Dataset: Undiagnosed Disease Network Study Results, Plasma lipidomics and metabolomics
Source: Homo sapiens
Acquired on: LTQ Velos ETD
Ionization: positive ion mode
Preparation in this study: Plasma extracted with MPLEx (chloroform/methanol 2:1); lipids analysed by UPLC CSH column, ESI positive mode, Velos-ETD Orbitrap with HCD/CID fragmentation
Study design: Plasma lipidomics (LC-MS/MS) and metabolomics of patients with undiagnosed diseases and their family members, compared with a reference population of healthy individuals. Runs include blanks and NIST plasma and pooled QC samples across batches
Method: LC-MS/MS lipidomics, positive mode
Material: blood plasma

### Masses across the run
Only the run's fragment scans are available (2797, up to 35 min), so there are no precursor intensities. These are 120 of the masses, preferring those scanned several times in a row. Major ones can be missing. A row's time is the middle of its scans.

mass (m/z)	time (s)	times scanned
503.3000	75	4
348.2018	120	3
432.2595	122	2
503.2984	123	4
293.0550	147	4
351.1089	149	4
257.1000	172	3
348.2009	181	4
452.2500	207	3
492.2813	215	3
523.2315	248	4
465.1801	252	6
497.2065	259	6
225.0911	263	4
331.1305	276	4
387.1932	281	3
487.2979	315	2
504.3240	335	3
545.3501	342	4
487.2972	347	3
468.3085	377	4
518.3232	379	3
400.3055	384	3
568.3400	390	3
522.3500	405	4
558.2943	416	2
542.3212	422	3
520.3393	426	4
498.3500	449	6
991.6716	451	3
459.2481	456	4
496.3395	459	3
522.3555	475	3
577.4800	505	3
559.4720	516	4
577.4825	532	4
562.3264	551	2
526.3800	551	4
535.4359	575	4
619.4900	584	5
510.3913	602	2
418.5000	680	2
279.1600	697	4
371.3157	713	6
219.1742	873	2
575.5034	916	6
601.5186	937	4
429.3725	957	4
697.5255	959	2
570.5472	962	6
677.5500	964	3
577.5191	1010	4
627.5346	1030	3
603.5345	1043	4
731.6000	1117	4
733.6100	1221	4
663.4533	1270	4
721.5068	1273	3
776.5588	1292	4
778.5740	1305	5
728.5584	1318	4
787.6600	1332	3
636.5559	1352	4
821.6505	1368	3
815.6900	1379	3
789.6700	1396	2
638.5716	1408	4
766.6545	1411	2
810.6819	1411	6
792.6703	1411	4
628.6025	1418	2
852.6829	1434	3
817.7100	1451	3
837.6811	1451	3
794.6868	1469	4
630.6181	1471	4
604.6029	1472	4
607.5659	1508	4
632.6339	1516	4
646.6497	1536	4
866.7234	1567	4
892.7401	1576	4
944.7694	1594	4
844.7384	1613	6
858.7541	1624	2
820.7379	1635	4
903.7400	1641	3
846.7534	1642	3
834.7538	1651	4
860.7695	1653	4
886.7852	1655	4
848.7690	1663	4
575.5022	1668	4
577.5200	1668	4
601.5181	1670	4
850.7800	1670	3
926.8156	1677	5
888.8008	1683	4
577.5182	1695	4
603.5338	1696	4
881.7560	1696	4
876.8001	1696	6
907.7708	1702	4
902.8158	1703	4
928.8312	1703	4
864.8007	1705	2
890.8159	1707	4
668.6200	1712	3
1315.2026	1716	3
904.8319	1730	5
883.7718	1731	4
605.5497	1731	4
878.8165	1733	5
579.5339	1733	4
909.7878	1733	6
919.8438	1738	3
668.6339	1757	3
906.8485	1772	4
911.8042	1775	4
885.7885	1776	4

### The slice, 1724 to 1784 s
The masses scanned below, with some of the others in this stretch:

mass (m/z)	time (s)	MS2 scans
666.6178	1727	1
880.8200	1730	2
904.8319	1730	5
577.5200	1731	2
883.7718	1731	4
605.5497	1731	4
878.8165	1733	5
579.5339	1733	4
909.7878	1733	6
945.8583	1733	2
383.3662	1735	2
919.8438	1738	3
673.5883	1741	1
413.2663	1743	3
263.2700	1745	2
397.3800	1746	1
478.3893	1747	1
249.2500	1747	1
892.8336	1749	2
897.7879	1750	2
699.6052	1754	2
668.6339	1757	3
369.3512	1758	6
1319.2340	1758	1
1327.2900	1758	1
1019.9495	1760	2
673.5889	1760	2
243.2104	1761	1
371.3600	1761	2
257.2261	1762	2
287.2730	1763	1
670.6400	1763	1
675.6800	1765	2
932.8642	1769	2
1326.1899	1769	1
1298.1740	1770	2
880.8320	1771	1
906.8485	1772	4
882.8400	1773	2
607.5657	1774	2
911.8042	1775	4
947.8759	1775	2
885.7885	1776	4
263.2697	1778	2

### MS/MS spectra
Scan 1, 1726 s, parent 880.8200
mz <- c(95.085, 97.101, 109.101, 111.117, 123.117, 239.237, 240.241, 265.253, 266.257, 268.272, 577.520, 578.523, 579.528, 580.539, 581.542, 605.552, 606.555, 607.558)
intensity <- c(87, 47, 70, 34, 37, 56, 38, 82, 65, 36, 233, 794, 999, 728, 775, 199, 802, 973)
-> Tentative composition C55H108NO6+. What was isolated is the M+2 isotope of that ion.

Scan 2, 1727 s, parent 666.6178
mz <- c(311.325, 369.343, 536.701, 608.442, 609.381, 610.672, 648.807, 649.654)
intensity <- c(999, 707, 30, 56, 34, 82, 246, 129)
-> The ion is C45H80NO2+. This scan alone may not settle the call. Much of the strong signal is not assigned to this ion.

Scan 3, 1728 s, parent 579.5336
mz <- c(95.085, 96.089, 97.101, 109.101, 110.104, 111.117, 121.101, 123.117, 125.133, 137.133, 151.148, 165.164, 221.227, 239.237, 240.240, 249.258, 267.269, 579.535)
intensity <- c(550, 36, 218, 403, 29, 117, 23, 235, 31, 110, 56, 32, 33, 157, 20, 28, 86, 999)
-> Tentative composition C37H71O4+.
Assigned peaks:
579.535 C37H71O4+ precursor
267.269 C18H35O+
249.258 C18H33+
239.237 C16H31O+
221.227 C16H29+
165.164 C12H21+
151.148 C11H19+
137.133 C10H17+
125.133 C9H17+
123.117 C9H15+
121.101 C9H13+
111.117 C8H15+
109.101 C8H13+
97.101 C7H13+
95.085 C7H11+

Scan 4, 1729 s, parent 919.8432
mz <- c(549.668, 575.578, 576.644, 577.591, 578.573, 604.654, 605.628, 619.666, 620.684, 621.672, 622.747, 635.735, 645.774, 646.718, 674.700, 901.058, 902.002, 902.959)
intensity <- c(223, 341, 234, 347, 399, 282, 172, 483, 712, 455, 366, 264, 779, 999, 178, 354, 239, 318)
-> Tentative composition C57H111N2O6+. This ion alone may not settle the call.

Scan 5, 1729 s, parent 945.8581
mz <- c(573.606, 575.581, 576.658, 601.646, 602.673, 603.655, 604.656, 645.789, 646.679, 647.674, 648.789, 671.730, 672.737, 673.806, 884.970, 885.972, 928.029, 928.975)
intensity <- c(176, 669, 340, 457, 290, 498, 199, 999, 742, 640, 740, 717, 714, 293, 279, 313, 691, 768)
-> Tentative composition C59H113N2O6+. This ion alone may not settle the call.

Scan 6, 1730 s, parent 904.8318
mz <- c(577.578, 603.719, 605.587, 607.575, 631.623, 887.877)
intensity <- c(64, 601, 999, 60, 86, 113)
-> Ion C57H110NO6+, likely [M+NH4]+ of C57H106O6; structure open. (p = 0.72).
Assigned peaks:
605.587 C40H77O3+

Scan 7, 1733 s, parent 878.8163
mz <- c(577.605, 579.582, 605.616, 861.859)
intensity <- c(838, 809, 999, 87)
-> Tentative composition C55H108NO6+. This scan alone may not settle the call.

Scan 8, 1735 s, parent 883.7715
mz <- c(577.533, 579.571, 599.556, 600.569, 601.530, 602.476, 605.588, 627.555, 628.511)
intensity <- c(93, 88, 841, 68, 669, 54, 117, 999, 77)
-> The ion is C55H104NaO6+. This scan alone may not settle the call.

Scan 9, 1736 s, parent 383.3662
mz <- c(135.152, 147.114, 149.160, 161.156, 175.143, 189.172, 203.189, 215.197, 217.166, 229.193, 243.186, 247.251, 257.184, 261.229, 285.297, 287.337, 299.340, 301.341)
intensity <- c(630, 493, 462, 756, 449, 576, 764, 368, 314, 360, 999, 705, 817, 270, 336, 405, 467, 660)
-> The ion is C28H47+. This scan alone may not settle the call. Much of the strong signal is not assigned to this ion.

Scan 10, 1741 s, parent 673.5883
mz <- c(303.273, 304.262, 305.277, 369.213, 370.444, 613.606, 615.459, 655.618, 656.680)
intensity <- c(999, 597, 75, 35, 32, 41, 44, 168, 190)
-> The ion is C45H78NaO2+. This scan alone may not settle the call.

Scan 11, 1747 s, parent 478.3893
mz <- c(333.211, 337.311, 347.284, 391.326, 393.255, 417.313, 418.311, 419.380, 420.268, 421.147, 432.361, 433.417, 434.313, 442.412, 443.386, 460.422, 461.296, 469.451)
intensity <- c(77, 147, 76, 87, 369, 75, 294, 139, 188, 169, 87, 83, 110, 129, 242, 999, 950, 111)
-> Tentative composition C29H52NO4+. This scan alone may not settle the call. Much of the strong signal is not assigned to this ion.

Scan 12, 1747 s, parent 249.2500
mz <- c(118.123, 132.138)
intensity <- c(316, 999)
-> No confident match or formula.

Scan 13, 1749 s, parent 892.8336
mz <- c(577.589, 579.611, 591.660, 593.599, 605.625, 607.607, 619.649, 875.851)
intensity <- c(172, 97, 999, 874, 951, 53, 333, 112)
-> Tentative composition C56H110NO6+. This scan alone may not settle the call.

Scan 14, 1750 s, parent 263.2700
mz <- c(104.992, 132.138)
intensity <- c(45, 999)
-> Tentative composition C14H35N2O2+. (p = 0.74).
Assigned peaks:
132.138 C7H18NO+

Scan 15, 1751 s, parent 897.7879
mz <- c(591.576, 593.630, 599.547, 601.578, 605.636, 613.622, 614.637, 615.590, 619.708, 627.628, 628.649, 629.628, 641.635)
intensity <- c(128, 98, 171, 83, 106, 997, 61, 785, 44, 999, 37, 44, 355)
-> Ion C56H106NaO6+, likely [M+Na]+ of C56H106O6; structure open. This scan alone may not settle the call. (p = 0.77).
Assigned peaks:
627.628 C40H83O4+
615.590 C38H79O5+
601.578 C37H77O5+

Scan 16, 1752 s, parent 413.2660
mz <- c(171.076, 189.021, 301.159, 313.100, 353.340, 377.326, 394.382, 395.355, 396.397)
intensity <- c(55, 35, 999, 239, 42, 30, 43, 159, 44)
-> Tentative composition C24H38NaO4+. This scan alone may not settle the call. Much of the strong signal is not assigned to this ion.

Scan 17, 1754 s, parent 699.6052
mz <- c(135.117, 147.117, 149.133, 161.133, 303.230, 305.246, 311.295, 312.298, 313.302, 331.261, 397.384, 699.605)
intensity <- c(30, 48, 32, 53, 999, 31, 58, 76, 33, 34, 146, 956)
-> [M+Na]+ of C47H80O2; a weak lead is SE 29:1/18:2, CCCCCC=CCC=CCCCCCCCC(=O)OC1CCC2(C)C(=CCC3C2CCC2(C)C(C(C)CCC(CC)C(C)C)CCC32)C1 or something close to it. (p = 0.59). Class: Steroids and steroid derivatives.
Assigned peaks:
699.605 C47H80NaO2+ precursor
397.384 C29H49+
311.295 C20H39O2+
303.230 C18H32NaO2+
161.133 C12H17+
147.117 C11H15+

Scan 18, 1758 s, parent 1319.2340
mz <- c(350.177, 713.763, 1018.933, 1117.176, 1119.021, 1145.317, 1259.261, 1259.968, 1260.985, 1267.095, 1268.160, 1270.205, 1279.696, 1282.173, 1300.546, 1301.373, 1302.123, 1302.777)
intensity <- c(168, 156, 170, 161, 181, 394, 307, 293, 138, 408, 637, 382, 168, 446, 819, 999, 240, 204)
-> The ion is C90H160NO4+. This ion alone may not settle the call.

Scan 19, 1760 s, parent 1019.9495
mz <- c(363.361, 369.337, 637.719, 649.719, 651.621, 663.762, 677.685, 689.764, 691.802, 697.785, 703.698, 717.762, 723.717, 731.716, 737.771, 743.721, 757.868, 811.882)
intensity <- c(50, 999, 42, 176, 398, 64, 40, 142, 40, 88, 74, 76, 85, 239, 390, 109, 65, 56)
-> Tentative composition C72H123O2+. This scan alone may not settle the call. Much of the strong signal is not assigned to this ion.

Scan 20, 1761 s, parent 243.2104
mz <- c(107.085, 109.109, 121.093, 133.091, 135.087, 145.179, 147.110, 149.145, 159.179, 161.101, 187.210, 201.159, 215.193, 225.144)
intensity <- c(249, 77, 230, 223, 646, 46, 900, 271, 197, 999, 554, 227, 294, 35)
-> The ion is C18H27+. This scan alone may not settle the call. Much of the strong signal is not assigned to this ion.

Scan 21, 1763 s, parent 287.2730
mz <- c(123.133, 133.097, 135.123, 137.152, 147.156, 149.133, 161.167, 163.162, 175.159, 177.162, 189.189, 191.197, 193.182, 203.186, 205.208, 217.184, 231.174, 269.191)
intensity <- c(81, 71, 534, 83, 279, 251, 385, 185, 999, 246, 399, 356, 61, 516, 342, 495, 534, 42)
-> The ion is C21H35+. This scan alone may not settle the call. Much of the strong signal is not assigned to this ion.

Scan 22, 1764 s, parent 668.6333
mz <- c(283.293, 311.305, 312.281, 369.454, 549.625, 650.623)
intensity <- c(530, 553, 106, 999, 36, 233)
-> The ion is C45H82NO2+. This scan alone may not settle the call.

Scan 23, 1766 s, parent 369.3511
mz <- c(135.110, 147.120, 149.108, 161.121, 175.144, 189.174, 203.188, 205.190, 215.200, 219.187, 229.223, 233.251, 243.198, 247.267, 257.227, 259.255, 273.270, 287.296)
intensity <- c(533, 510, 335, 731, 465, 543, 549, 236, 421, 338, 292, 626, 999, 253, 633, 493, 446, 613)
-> Tentative composition C27H45+. This scan alone may not settle the call. Much of the strong signal is not assigned to this ion.

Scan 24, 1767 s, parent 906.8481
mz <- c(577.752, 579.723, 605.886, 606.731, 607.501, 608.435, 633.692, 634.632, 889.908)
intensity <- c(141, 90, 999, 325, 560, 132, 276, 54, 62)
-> Tentative composition C57H112NO6+. Much of the strong signal is not assigned to this ion.

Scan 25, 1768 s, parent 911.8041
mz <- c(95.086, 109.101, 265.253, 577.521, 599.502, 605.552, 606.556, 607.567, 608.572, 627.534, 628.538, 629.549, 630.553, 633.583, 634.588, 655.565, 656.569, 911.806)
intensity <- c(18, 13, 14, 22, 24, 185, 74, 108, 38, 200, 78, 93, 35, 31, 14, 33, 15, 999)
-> Ion C57H108NaO6+, likely [M+Na]+ of C57H108O6; structure open. (p = 0.87). Class: Glycerolipids.
Assigned peaks:
911.806 C57H108NaO6+ precursor
655.565 C41H76NaO4+
633.583 C41H77O4+
627.534 C39H72NaO4+
605.552 C39H73O4+
599.502 C37H68NaO4+
577.521 C37H69O4+
265.253 C18H33O+
109.101 C8H13+
95.086 C7H11+

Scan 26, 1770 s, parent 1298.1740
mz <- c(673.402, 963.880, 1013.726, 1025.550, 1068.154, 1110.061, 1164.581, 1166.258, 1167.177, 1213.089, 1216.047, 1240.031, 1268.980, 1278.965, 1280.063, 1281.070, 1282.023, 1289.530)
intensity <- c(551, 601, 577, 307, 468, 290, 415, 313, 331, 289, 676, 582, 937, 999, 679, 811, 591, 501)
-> The ion is C90H153O4+. This ion alone may not settle the call.

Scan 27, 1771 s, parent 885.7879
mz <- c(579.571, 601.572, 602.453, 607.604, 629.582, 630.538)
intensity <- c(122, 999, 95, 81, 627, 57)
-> Tentative composition C55H106NaO6+.

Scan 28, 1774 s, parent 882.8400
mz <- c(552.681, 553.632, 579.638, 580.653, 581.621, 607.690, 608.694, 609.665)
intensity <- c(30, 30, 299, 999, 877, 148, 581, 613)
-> Tentative composition C55H110NO6+. What was isolated is the M+2 isotope of that ion.

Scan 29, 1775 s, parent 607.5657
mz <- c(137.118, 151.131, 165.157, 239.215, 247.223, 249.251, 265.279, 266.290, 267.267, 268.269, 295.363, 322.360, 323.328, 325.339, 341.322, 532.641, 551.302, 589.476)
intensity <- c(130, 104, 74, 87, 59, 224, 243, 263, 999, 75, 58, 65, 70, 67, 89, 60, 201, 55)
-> Tentative composition C39H75O4+.

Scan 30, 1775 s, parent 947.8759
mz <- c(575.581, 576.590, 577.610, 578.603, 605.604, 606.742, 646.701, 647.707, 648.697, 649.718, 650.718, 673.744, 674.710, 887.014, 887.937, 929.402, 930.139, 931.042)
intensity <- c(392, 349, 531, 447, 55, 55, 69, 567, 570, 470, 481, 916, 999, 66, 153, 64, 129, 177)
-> Tentative composition C59H115N2O6+. This scan alone may not settle the call.

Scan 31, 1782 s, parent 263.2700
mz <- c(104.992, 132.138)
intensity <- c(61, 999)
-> Tentative composition C14H35N2O2+. (p = 0.74).
Assigned peaks:
132.138 C7H18NO+

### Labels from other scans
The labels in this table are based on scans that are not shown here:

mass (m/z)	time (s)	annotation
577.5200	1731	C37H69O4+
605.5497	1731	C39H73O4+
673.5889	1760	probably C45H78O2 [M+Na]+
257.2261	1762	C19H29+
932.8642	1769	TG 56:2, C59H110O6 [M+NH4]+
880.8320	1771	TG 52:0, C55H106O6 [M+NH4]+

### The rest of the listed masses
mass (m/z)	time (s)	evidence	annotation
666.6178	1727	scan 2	probably C45H80NO2+ (the spectrum may be mixed)
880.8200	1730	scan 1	perhaps an isotope peak of C55H108NO6+
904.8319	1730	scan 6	probably C57H106O6 [M+NH4]+
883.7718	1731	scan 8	probably C55H104NaO6+
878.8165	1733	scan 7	tentatively C55H108NO6+
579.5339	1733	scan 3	tentatively C37H71O4+
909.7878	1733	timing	probably [M+Na]+ of the molecule that gives 904.8319 (C57H106O6)
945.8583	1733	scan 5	tentatively C59H113N2O6+
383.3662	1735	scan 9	probably C28H47+ (the spectrum may be mixed)
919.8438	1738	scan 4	tentatively C57H111N2O6+
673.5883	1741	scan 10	probably C45H78NaO2+
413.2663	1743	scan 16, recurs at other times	tentatively C24H38NaO4+ (the spectrum may be mixed) (perhaps background, or a peak's tail)
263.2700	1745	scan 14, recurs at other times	tentatively C14H35N2O2+ (perhaps background, or a peak's tail)
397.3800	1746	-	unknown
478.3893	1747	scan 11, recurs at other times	tentatively C29H52NO4+ (the spectrum may be mixed) (perhaps background, or a peak's tail)
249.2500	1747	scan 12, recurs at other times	unknown (perhaps background, or a peak's tail)
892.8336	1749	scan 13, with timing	probably [M+NH4]+ of the molecule that gives 897.7879 (C56H106O6)
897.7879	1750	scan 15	probably C56H106O6 [M+Na]+
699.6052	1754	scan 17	tentatively SE 29:1/18:2 or an isomer, C47H80O2 [M+Na]+
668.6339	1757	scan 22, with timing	probably [M+NH4]+ of the molecule that gives 673.5889 (C45H78O2)
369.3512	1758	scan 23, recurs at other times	tentatively C27H45+ (the spectrum may be mixed) (perhaps background, or a peak's tail)
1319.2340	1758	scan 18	probably C90H160NO4+
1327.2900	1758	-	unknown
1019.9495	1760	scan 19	tentatively C72H123O2+ (the spectrum may be mixed)
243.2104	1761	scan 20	probably C18H27+ (the spectrum may be mixed)
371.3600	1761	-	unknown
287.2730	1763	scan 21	probably C21H35+ (the spectrum may be mixed)
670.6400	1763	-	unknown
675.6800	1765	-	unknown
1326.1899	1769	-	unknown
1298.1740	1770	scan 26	probably C90H153O4+
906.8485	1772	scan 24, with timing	probably [M+NH4]+ of the molecule that gives 911.8042 (C57H108O6)
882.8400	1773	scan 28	perhaps an isotope peak of C55H110NO6+
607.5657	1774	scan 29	tentatively C39H75O4+
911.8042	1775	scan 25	probably C57H108O6 [M+Na]+
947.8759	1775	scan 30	tentatively C59H115N2O6+
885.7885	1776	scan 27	tentatively C55H106NaO6+
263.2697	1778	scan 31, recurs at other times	tentatively C14H35N2O2+ (perhaps background, or a peak's tail)

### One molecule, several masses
- At 1730 s, 2 masses probably come from one molecule, C57H106O6: 904.8319 [M+NH4]+ and 909.7878 [M+Na]+.
- At 1750 s, 2 masses probably come from one molecule, C56H106O6: 897.7879 [M+Na]+ and 892.8336 [M+NH4]+.
- At 1760 s, 2 masses probably come from one molecule, C45H78O2: 673.5889 [M+Na]+ and 668.6339 [M+NH4]+.
- At 1775 s, 2 masses probably come from one molecule, C57H108O6: 911.8042 [M+Na]+ and 906.8485 [M+NH4]+.